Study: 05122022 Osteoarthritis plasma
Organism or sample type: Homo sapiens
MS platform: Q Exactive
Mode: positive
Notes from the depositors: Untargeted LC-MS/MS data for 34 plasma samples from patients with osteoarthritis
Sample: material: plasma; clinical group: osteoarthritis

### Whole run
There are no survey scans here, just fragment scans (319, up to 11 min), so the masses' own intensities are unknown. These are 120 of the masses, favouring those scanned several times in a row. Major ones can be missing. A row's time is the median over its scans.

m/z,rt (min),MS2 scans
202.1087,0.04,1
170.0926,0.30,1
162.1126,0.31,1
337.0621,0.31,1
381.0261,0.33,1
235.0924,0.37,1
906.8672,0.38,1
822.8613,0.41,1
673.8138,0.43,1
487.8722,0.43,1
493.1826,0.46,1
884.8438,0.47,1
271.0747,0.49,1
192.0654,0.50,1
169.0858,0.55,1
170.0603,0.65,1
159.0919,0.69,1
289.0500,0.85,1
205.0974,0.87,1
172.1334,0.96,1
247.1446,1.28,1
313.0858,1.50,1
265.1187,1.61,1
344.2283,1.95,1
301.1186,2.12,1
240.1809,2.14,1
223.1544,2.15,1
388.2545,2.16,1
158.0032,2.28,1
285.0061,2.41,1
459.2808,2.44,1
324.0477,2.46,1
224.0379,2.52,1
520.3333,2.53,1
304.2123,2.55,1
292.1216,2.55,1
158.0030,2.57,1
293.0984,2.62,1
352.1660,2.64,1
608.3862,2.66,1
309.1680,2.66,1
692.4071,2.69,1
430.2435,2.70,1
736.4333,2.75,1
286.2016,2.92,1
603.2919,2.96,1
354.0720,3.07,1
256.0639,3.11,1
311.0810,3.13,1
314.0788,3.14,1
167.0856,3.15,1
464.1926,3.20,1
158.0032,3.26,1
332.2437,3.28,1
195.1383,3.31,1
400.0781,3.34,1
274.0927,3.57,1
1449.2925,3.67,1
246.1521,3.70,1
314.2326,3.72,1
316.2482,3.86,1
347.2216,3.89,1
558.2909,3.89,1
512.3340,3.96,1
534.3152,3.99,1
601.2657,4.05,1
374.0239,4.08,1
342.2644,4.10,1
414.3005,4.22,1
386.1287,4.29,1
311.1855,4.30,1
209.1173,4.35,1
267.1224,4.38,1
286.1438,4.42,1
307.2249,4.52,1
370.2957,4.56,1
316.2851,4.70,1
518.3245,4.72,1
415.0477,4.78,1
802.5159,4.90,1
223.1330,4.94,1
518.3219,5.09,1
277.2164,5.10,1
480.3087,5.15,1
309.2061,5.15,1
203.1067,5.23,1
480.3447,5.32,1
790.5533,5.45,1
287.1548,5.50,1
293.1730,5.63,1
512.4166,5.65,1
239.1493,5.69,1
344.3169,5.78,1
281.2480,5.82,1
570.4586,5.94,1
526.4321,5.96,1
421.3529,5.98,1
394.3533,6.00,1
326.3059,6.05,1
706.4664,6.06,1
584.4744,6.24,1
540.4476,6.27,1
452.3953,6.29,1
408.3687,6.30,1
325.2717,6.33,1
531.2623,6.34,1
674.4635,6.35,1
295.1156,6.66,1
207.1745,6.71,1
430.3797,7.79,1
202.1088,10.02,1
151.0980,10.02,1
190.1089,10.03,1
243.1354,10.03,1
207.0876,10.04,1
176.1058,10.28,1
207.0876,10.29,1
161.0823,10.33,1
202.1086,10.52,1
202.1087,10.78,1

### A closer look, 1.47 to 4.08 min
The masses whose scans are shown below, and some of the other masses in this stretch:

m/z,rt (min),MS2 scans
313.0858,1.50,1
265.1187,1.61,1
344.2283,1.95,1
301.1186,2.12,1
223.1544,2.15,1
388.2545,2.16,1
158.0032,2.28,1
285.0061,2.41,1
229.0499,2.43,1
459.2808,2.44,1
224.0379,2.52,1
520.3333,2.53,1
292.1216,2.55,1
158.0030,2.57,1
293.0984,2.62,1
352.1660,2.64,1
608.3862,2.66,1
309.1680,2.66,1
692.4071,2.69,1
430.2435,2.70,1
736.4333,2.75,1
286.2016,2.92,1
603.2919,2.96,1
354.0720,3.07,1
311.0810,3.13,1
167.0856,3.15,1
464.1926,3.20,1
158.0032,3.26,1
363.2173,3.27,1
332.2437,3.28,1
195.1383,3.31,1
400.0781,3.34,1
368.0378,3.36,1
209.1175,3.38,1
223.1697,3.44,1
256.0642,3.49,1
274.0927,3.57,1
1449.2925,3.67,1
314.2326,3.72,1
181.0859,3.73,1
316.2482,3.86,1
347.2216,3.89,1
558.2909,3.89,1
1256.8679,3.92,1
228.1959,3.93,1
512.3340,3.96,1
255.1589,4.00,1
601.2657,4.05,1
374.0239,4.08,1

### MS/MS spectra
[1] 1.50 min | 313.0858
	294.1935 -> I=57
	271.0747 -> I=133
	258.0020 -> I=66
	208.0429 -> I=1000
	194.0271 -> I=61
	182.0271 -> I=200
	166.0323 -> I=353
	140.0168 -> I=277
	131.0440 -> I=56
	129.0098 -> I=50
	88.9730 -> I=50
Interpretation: Likely Acetaminophen mercapturate, CC(=O)Nc1ccc(O)c(SCC(NC(C)=O)C(=O)O)c1 (C13H16N2O5S, [M+H]+).
Assigned peaks:
m/z 271.0747 C11H15N2O4S+ loss of C2H2O
m/z 208.0429 C10H10NO2S+ loss of C3H7NO3
m/z 194.0271 C9H8NO2S+ loss of C4H9NO3
m/z 182.0271 C8H8NO2S+ (*Sc1cc(NC(C)=O)ccc1O)
m/z 166.0323 C8H8NOS+ loss of C5H9NO4
m/z 140.0168 C6H6NOS+ loss of C7H11NO4
Candidates for C13H16N2O5S [M+H]+, with the chance of each:
Acetaminophen mercapturate, CC(=O)Nc1ccc(O)c(SCC(NC(C)=O)C(=O)O)c1, p=73%
none of these, p=27%

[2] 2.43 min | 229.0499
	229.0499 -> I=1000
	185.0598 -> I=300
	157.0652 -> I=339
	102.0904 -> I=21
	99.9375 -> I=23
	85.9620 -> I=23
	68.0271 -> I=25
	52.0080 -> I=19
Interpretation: Tentatively Urolithin, O=c1oc2cc(O)ccc2c2ccc(O)cc12 or a related isomer (C13H8O4, [M+H]+).
Assigned peaks:
m/z 229.0499 C13H9O4+ (precursor)
m/z 185.0598 C12H9O2+ loss of CO2
m/z 157.0652 C11H9O+ loss of C2O3
Candidates for C13H8O4 [M+H]+, with the chance of each:
Urolithin, O=c1oc2cc(O)ccc2c2ccc(O)cc12, p=48%
O=C(O)c1ccc(-c2ccc3cc2OO3)cc1, p=3%
none of these, p=49%

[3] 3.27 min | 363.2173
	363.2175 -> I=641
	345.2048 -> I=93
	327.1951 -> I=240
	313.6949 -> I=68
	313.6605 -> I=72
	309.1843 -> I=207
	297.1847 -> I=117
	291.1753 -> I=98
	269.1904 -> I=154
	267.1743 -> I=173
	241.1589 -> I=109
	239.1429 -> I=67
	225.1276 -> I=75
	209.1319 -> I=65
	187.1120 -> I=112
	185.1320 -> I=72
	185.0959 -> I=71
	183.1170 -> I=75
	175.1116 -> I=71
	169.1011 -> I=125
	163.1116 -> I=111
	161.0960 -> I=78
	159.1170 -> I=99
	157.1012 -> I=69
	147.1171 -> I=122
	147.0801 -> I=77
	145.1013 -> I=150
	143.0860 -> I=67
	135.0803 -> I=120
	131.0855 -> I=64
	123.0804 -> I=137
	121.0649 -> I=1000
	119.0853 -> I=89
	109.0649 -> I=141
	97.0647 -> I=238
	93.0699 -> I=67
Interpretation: Hydrocortisone, C21H30O5, [M+H]+, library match (level 2). SMILES C1(O)CC2(C)C(CCC2(O)C(=O)CO)C2CCC3=CC(=O)CCC3(C)C12.
Assigned peaks:
m/z 363.2175 C21H31O5+ (precursor)
m/z 327.1951 C21H27O3+ loss of 2 H2O
m/z 309.1843 C21H25O2+ loss of 3 H2O
m/z 297.1847 C20H25O2+
m/z 291.1753 C21H23O+
m/z 269.1904 C19H25O+ loss of C2H6O4
m/z 267.1743 C19H23O+
m/z 241.1589 C17H21O+ loss of C4H10O4
m/z 187.1120 C13H15O+ loss of C8H16O4
m/z 185.1320 C14H17+ loss of C7H14O5
m/z 183.1170 C14H15+ loss of C7H16O5
m/z 175.1116 C12H15O+ loss of C9H16O4
m/z 169.1011 C13H13+ loss of C8H18O5
m/z 163.1116 C11H15O+
m/z 161.0960 C11H13O+
m/z 159.1170 C12H15+
m/z 157.1012 C12H13+
m/z 147.1171 C11H15+
m/z 147.0801 C10H11O+
m/z 145.1013 C11H13+
m/z 143.0860 C11H11+
m/z 135.0803 C9H11O+
m/z 131.0855 C10H11+
m/z 123.0804 C8H11O+
m/z 121.0649 C8H9O+
m/z 119.0853 C9H11+
m/z 109.0649 C7H9O+
m/z 97.0647 C6H9O+
m/z 93.0699 C7H9+

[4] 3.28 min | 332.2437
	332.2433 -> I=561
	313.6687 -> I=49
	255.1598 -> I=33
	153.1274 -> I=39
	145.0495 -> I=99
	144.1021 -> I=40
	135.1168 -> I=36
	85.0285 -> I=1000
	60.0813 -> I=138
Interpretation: Fragments are those of a acylcarnitine. Mass fits CAR 10:0;O, C17H33NO5, as [M+H]+. Only the carbons, unsaturation and extra oxygens of the chain are known.
Assigned peaks:
m/z 332.2433 C17H34NO5+ (precursor)
m/z 145.0495 C6H9O4+ loss of C11H25NO
m/z 85.0285 C4H5O2+
m/z 60.0813 C3H10N+

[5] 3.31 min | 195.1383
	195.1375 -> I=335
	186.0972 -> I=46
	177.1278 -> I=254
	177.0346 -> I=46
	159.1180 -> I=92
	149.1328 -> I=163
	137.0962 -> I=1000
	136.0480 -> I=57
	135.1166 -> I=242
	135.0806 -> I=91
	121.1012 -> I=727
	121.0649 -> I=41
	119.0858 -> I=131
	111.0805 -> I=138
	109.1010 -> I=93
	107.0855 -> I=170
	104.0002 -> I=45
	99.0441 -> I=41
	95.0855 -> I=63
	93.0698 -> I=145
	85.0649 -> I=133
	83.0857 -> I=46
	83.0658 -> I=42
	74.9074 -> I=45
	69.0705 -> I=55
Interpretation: Composition C12H19O2+; not identified further.
Assigned peaks:
m/z 195.1375 C12H19O2+ (precursor)
m/z 177.1278 C12H17O+ loss of H2O
m/z 159.1180 C12H15+ loss of 2 H2O
m/z 149.1328 C11H17+ loss of CH2O2
m/z 137.0962 C9H13O+ loss of C3H6O
m/z 135.1166 C10H15+ loss of C2H4O2
m/z 135.0806 C9H11O+ loss of C3H8O
m/z 121.1012 C9H13+ loss of C3H6O2
m/z 121.0649 C8H9O+ loss of C4H10O
m/z 119.0858 C9H11+ loss of C3H8O2
m/z 111.0805 C7H11O+ loss of C5H8O
m/z 109.1010 C8H13+ loss of C4H6O2
m/z 107.0855 C8H11+ loss of C4H8O2
m/z 99.0441 C5H7O2+ loss of C7H12
m/z 95.0855 C7H11+ loss of C5H8O2
m/z 93.0698 C7H9+ loss of C5H10O2
m/z 85.0649 C5H9O+ loss of C7H10O
m/z 83.0857 C6H11+ loss of C6H8O2
m/z 69.0705 C5H9+ loss of C7H10O2

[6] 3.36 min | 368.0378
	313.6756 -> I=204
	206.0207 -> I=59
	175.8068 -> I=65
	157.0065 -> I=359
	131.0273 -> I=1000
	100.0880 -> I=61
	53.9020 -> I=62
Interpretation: Ion C14H14N3O5S2+, likely [M+H]+ of C14H13N3O5S2; structure open.
Assigned peaks:
m/z 157.0065 C5H5N2O2S+
m/z 131.0273 C4H7N2OS+
Candidates for C14H13N3O5S2 [M+H]+, with the chance of each:
5'-hydroxymethyl-5'-desmethylmeloxicam, CN1C(C(=O)Nc2ncc(CO)s2)=C(O)c2ccccc2S1(=O)=O, p=38%
CN1C(C(=O)Nc2ncc(CO)s2)C(=O)c2ccccc2S1(=O)=O (in silico), p=4%
COC1=C(C(=O)Nc2ncc(CO)s2)NS(=O)(=O)c2ccccc21 (in silico), p=3%
none of these, p=55%

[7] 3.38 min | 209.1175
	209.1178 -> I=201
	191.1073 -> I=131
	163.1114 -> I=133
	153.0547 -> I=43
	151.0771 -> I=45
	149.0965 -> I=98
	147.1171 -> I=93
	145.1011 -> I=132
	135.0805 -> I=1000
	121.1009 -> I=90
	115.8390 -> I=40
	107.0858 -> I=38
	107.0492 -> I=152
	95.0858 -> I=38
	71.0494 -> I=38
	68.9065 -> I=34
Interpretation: Composition C12H17O3+; not identified further.
Assigned peaks:
m/z 209.1178 C12H17O3+ (precursor)
m/z 191.1073 C12H15O2+ loss of H2O
m/z 163.1114 C11H15O+ loss of CH2O2
m/z 153.0547 C8H9O3+ loss of C4H8
m/z 149.0965 C10H13O+ loss of C2H4O2
m/z 147.1171 C11H15+ loss of CH2O3
m/z 145.1011 C11H13+ loss of CH2O2 + H2O
m/z 135.0805 C9H11O+ loss of C3H6O2
m/z 121.1009 C9H13+ loss of C3H4O3
m/z 107.0492 C7H7O+ loss of C5H10O2

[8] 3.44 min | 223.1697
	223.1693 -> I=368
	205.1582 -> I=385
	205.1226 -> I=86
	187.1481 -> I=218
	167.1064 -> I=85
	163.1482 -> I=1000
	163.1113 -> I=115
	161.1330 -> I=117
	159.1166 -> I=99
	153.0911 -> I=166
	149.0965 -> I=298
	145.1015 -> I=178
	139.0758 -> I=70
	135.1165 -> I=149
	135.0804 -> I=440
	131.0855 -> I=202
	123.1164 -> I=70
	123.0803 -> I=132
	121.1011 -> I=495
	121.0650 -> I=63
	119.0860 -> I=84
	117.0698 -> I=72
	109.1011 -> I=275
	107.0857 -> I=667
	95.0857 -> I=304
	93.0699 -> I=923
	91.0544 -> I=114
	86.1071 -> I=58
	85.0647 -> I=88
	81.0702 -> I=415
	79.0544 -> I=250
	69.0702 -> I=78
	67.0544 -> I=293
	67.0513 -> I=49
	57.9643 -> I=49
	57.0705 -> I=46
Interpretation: Composition C14H23O2+; not identified further.
Assigned peaks:
m/z 223.1693 C14H23O2+ (precursor)
m/z 205.1582 C14H21O+ loss of H2O
m/z 187.1481 C14H19+ loss of 2 H2O
m/z 167.1064 C10H15O2+ loss of C4H8
m/z 163.1482 C12H19+ loss of C2H4O2
m/z 163.1113 C11H15O+ loss of C3H8O
m/z 161.1330 C12H17+ loss of C2H6O2
m/z 159.1166 C12H15+
m/z 153.0911 C9H13O2+ loss of C5H10
m/z 149.0965 C10H13O+ loss of C4H10O
m/z 145.1015 C11H13+
m/z 139.0758 C8H11O2+ loss of C6H12
m/z 135.1165 C10H15+ loss of C4H8O2
m/z 135.0804 C9H11O+ loss of C5H12O
m/z 123.1164 C9H15+ loss of C5H8O2
m/z 123.0803 C8H11O+ loss of C6H12O
m/z 121.1011 C9H13+ loss of C5H10O2
m/z 121.0650 C8H9O+ loss of C6H14O
m/z 119.0860 C9H11+ loss of C5H12O2
m/z 117.0698 C9H9+
m/z 109.1011 C8H13+ loss of C6H10O2
m/z 107.0857 C8H11+ loss of C6H12O2
m/z 95.0857 C7H11+ loss of C7H12O2
m/z 93.0699 C7H9+ loss of C7H14O2
m/z 91.0544 C7H7+ loss of C7H16O2
m/z 85.0647 C5H9O+ loss of C9H14O
m/z 81.0702 C6H9+ loss of C8H14O2
m/z 79.0544 C6H7+ loss of C8H16O2
m/z 69.0702 C5H9+ loss of C9H14O2
m/z 67.0544 C5H7+ loss of C9H16O2
m/z 57.0705 C4H9+ loss of C10H14O2

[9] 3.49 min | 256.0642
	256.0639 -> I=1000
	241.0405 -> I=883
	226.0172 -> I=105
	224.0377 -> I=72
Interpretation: Ion C11H14NO4S+; neutral C11H13NO4S, RDBE 6; structure open.
Assigned peaks:
m/z 256.0639 C11H14NO4S+ (precursor)
m/z 241.0405 C10H11NO4S+•
m/z 226.0172 C9H8NO4S+ loss of C2H6
m/z 224.0377 C10H10NO3S+ loss of CH4O

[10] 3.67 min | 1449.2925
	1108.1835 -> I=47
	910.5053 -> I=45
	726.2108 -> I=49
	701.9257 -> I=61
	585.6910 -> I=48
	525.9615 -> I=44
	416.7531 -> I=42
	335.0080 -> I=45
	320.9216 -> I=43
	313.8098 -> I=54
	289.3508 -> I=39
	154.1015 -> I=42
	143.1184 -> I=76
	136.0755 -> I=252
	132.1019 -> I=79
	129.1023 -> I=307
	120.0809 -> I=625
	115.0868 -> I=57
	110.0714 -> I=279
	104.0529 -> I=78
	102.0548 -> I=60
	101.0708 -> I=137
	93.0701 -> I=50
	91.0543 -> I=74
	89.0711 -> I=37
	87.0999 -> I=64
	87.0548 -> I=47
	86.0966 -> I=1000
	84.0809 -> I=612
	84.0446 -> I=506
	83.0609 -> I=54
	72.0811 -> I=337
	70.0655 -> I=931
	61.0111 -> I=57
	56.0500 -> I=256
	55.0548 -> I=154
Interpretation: By mass alone: 143.1184 C7H15N2O+, 132.1019 C6H14NO2+, 129.1023 C6H13N2O+, 120.0809 C8H10N+, 115.0868 C5H11N2O+, 110.0714 C5H8N3+, 102.0548 C4H8NO2+, 101.0708 C4H9N2O+, 93.0701 C7H9+, 91.0543 C7H7+, 86.0966 C5H12N+, 84.0809 C5H10N+, 84.0446 C4H6NO+, 83.0609 C4H7N2+, 72.0811 C4H10N+, 70.0655 C4H8N+, 56.0500 C3H6N+, 55.0548 C4H7+.

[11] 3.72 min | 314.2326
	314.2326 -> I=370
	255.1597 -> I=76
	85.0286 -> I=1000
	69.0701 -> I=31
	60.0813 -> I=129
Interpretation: CAR 10:1, C17H31NO4, [M+H]+; acylcarnitine by its class-specific fragments. The chain is known only by its carbons and double bonds.
Assigned peaks:
m/z 314.2326 C17H32NO4+ (precursor)
m/z 255.1597 C14H23O4+ loss of C3H9N
m/z 85.0286 C4H5O2+
m/z 60.0813 C3H10N+

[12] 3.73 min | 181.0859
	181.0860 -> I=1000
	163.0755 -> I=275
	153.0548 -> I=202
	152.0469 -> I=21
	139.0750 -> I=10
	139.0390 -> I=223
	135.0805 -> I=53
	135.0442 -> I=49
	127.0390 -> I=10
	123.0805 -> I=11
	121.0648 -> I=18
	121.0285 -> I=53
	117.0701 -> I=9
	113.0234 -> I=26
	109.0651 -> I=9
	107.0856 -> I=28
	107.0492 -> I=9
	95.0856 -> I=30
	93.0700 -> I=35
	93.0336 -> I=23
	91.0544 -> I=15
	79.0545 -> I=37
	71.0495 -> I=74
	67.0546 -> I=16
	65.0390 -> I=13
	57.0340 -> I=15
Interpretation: Ion C10H13O3+, likely [M+H]+ of C10H12O3; structure open.
Assigned peaks:
m/z 181.0860 C10H13O3+ (precursor)
m/z 163.0755 C10H11O2+ loss of H2O
m/z 153.0548 C8H9O3+ loss of C2H4
m/z 139.0390 C7H7O3+ loss of C3H6
m/z 135.0805 C9H11O+ loss of CH2O2
m/z 135.0442 C8H7O2+ loss of C2H6O
m/z 123.0805 C8H11O+ loss of C2H2O2
m/z 121.0648 C8H9O+ loss of C2H4O2
m/z 121.0285 C7H5O2+ loss of C3H8O
m/z 113.0234 C5H5O3+ loss of C5H8
m/z 107.0856 C8H11+ loss of C2H2O3
m/z 95.0856 C7H11+ loss of C3H2O3
m/z 93.0700 C7H9+ loss of C3H4O3
m/z 93.0336 C6H5O+ loss of C4H8O2
m/z 91.0544 C7H7+ loss of C3H6O3
m/z 79.0545 C6H7+ loss of C4H6O3
m/z 71.0495 C4H7O+ loss of C6H6O2
m/z 67.0546 C5H7+ loss of C5H6O3
m/z 65.0390 C5H5+ loss of C5H8O3
m/z 57.0340 C3H5O+ loss of C7H8O2
Candidates for C10H12O3 [M+H]+, with the chance of each:
1-(2,4-Dihydroxyphenyl)-1-butanone, CCCC(=O)c1ccc(O)cc1O, p=7%
4-hydroxy-6-[(E)-pent-1-enyl]pyran-2-one, CCCC=Cc1cc(O)cc(=O)o1, p=5%
none of these, p=88%

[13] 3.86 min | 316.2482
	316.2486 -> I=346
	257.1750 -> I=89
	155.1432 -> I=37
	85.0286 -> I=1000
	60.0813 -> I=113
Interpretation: C17H33NO4, seen as [M+H]+: CAR 10:0.
Assigned peaks:
m/z 316.2486 C17H34NO4+ (precursor)
m/z 257.1750 C14H25O4+ loss of C3H9N
m/z 155.1432 C10H19O+ loss of C7H15NO3
m/z 85.0286 C4H5O2+
m/z 60.0813 C3H10N+

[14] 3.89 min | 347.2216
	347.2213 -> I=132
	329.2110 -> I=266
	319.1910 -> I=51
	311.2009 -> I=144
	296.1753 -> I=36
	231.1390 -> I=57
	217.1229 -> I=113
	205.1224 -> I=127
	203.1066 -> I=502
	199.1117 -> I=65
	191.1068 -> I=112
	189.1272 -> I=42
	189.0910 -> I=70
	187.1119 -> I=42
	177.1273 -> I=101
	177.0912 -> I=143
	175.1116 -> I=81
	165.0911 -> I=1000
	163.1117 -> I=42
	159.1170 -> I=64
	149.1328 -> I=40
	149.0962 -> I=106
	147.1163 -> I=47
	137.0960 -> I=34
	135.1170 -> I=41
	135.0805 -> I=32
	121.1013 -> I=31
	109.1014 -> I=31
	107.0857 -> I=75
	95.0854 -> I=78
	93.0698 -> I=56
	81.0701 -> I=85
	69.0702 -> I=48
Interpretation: Composition C21H31O4+; not identified further.
Assigned peaks:
m/z 347.2213 C21H31O4+ (precursor)
m/z 329.2110 C21H29O3+ loss of H2O
m/z 319.1910 C19H27O4+ loss of C2H4
m/z 311.2009 C21H27O2+ loss of 2 H2O
m/z 231.1390 C15H19O2+ loss of C6H12O2
m/z 217.1229 C14H17O2+ loss of C7H14O2
m/z 205.1224 C13H17O2+ loss of C8H14O2
m/z 203.1066 C13H15O2+ loss of C8H16O2
m/z 199.1117 C14H15O+ loss of C7H16O3
m/z 191.1068 C12H15O2+ loss of C9H16O2
m/z 189.1272 C13H17O+ loss of C8H14O3
m/z 189.0910 C12H13O2+ loss of C9H18O2
m/z 187.1119 C13H15O+ loss of C8H16O3
m/z 177.1273 C12H17O+ loss of C9H14O3
m/z 177.0912 C11H13O2+ loss of C10H18O2
m/z 175.1116 C12H15O+ loss of C9H16O3
m/z 165.0911 C10H13O2+ loss of C11H18O2
m/z 163.1117 C11H15O+ loss of C10H16O3
m/z 159.1170 C12H15+ loss of C9H16O4
m/z 149.1328 C11H17+ loss of C10H14O4
m/z 149.0962 C10H13O+ loss of C11H18O3
m/z 147.1163 C11H15+
m/z 135.1170 C10H15+
m/z 107.0857 C8H11+
m/z 95.0854 C7H11+
m/z 93.0698 C7H9+
m/z 81.0701 C6H9+
m/z 69.0702 C5H9+

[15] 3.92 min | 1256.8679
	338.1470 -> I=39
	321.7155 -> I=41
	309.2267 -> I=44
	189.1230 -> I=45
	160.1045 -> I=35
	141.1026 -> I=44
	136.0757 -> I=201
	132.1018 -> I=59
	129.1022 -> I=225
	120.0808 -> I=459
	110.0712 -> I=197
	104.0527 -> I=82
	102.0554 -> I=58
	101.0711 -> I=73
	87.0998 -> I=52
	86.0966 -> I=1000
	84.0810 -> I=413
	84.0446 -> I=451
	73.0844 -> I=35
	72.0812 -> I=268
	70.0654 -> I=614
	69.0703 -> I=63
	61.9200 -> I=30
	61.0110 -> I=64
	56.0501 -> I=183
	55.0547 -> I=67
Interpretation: By mass alone: 136.0757 C8H10NO+, 132.1018 C6H14NO2+, 129.1022 C6H13N2O+, 120.0808 C8H10N+, 110.0712 C5H8N3+, 102.0554 C4H8NO2+, 101.0711 C4H9N2O+, 86.0966 C5H12N+, 84.0810 C5H10N+, 84.0446 C4H6NO+, 72.0812 C4H10N+, 70.0654 C4H8N+, 69.0703 C5H9+, 56.0501 C3H6N+, 55.0547 C4H7+.

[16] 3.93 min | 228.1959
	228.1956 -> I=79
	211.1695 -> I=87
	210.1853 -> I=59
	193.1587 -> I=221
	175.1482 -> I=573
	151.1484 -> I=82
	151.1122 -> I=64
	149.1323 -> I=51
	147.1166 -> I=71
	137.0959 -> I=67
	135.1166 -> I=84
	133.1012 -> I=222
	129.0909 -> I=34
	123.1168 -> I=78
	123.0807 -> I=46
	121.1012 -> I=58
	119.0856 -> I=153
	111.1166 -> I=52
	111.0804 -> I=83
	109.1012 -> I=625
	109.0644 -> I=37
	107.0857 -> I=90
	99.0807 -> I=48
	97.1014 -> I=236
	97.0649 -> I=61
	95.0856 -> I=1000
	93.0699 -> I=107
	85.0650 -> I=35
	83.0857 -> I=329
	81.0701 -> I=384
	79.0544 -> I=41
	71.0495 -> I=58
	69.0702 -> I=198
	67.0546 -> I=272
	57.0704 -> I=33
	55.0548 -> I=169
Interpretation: Composition C13H26NO2+; not identified further.
Assigned peaks:
m/z 228.1956 C13H26NO2+ (precursor)
m/z 211.1695 C13H23O2+ loss of NH3
m/z 210.1853 C13H24NO+ loss of H2O
m/z 193.1587 C13H21O+ loss of H2O + NH3
m/z 175.1482 C13H19+ loss of 2 H2O + NH3
m/z 151.1484 C11H19+ loss of C2H7NO2
m/z 151.1122 C10H15O+
m/z 149.1323 C11H17+
m/z 147.1166 C11H15+
m/z 135.1166 C10H15+
m/z 133.1012 C10H13+
m/z 123.1168 C9H15+ loss of C4H11NO2
m/z 123.0807 C8H11O+
m/z 121.1012 C9H13+
m/z 119.0856 C9H11+
m/z 111.1166 C8H15+ loss of C5H11NO2
m/z 111.0804 C7H11O+ loss of C6H15NO
m/z 109.1012 C8H13+ loss of C5H13NO2
m/z 107.0857 C8H11+
m/z 99.0807 C6H11O+ loss of C7H15NO
m/z 97.1014 C7H13+ loss of C6H13NO2
m/z 97.0649 C6H9O+ loss of C7H17NO
m/z 95.0856 C7H11+ loss of C6H15NO2
m/z 93.0699 C7H9+
m/z 83.0857 C6H11+ loss of C7H15NO2
m/z 81.0701 C6H9+ loss of C7H17NO2
m/z 79.0544 C6H7+
m/z 71.0495 C4H7O+ loss of C9H19NO
m/z 69.0702 C5H9+ loss of C8H17NO2
m/z 67.0546 C5H7+ loss of C8H19NO2
m/z 55.0548 C4H7+ loss of C9H19NO2

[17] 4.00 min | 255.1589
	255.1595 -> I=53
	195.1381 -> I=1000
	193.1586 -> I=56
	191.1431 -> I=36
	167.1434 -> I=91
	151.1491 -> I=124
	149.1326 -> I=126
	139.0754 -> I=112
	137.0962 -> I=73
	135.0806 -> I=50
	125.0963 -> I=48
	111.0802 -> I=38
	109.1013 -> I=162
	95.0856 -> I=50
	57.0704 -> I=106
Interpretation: Ion C14H23O4+, likely [M+H]+ of C14H22O4; structure open.
Assigned peaks:
m/z 255.1595 C14H23O4+ (precursor)
m/z 195.1381 C12H19O2+ loss of C2H4O2
m/z 193.1586 C13H21O+ loss of CH2O3
m/z 167.1434 C11H19O+ loss of C3H4O3
m/z 151.1491 C11H19+ loss of C3H4O4
m/z 149.1326 C11H17+ loss of C3H6O4
m/z 139.0754 C8H11O2+ loss of C6H12O2
m/z 137.0962 C9H13O+ loss of C5H10O3
m/z 135.0806 C9H11O+ loss of C5H12O3
m/z 125.0963 C8H13O+ loss of C6H10O3
m/z 109.1013 C8H13+ loss of C6H10O4
m/z 95.0856 C7H11+ loss of C7H12O4
m/z 57.0704 C4H9+ loss of C10H14O4

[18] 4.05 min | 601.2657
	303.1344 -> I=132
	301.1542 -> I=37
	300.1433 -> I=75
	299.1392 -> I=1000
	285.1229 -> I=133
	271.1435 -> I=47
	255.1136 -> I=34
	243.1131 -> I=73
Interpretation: Composition C33H37N4O7+; not identified further.
Assigned peaks:
m/z 303.1344 C16H19N2O4+
m/z 299.1392 C17H19N2O3+
m/z 285.1229 C16H17N2O3+
m/z 271.1435 C16H19N2O2+
m/z 243.1131 C14H15N2O2+

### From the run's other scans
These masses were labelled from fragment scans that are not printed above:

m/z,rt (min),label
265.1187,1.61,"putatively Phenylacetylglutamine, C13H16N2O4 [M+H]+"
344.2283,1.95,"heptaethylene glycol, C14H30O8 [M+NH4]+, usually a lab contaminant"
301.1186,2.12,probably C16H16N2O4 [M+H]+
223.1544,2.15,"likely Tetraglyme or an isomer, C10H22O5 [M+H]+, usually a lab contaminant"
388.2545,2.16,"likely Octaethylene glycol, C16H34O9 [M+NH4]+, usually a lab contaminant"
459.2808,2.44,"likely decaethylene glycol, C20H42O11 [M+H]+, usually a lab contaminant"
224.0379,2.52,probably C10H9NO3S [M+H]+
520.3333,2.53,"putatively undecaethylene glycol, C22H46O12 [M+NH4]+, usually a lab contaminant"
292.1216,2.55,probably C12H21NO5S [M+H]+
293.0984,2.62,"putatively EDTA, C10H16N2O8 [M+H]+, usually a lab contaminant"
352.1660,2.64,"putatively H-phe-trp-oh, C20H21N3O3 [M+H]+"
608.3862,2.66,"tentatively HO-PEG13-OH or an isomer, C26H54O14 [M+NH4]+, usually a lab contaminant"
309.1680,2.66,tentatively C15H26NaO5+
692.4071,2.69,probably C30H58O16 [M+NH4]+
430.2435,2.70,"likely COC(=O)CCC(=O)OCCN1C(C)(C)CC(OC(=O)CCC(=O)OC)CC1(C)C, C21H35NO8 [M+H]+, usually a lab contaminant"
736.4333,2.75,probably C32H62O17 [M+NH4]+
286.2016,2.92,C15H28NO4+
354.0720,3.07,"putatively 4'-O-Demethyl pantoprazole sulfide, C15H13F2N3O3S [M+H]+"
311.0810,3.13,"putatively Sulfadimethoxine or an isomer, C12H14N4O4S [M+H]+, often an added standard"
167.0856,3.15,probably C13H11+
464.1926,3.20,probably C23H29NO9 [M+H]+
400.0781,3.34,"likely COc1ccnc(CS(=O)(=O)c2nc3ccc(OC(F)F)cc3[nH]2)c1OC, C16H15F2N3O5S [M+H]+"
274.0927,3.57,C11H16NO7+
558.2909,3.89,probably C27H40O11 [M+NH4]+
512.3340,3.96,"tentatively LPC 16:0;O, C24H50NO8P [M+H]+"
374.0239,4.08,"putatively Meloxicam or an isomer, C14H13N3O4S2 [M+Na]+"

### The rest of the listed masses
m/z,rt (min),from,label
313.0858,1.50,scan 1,"likely Acetaminophen mercapturate, C13H16N2O5S [M+H]+"
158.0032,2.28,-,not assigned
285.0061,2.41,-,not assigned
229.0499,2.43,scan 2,"tentatively Urolithin or an isomer, C13H8O4 [M+H]+"
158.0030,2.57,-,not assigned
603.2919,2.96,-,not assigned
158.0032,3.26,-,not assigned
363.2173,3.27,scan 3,"putatively Hydrocortisone, C21H30O5 [M+H]+"
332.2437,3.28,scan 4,"CAR 10:0;O, C17H33NO5 [M+H]+"
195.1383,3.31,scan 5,C12H19O2+
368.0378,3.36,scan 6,probably C14H13N3O5S2 [M+H]+
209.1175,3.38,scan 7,C12H17O3+
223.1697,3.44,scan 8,C14H23O2+
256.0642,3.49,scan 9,C11H14NO4S+
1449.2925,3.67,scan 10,not assigned
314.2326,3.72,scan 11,"CAR 10:1, C17H31NO4 [M+H]+"
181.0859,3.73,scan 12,probably C10H12O3 [M+H]+
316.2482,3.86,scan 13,"putatively CAR 10:0, C17H33NO4 [M+H]+"
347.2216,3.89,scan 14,C21H31O4+
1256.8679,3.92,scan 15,not assigned
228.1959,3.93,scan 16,C13H26NO2+
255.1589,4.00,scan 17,probably C14H22O4 [M+H]+
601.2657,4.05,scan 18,C33H37N4O7+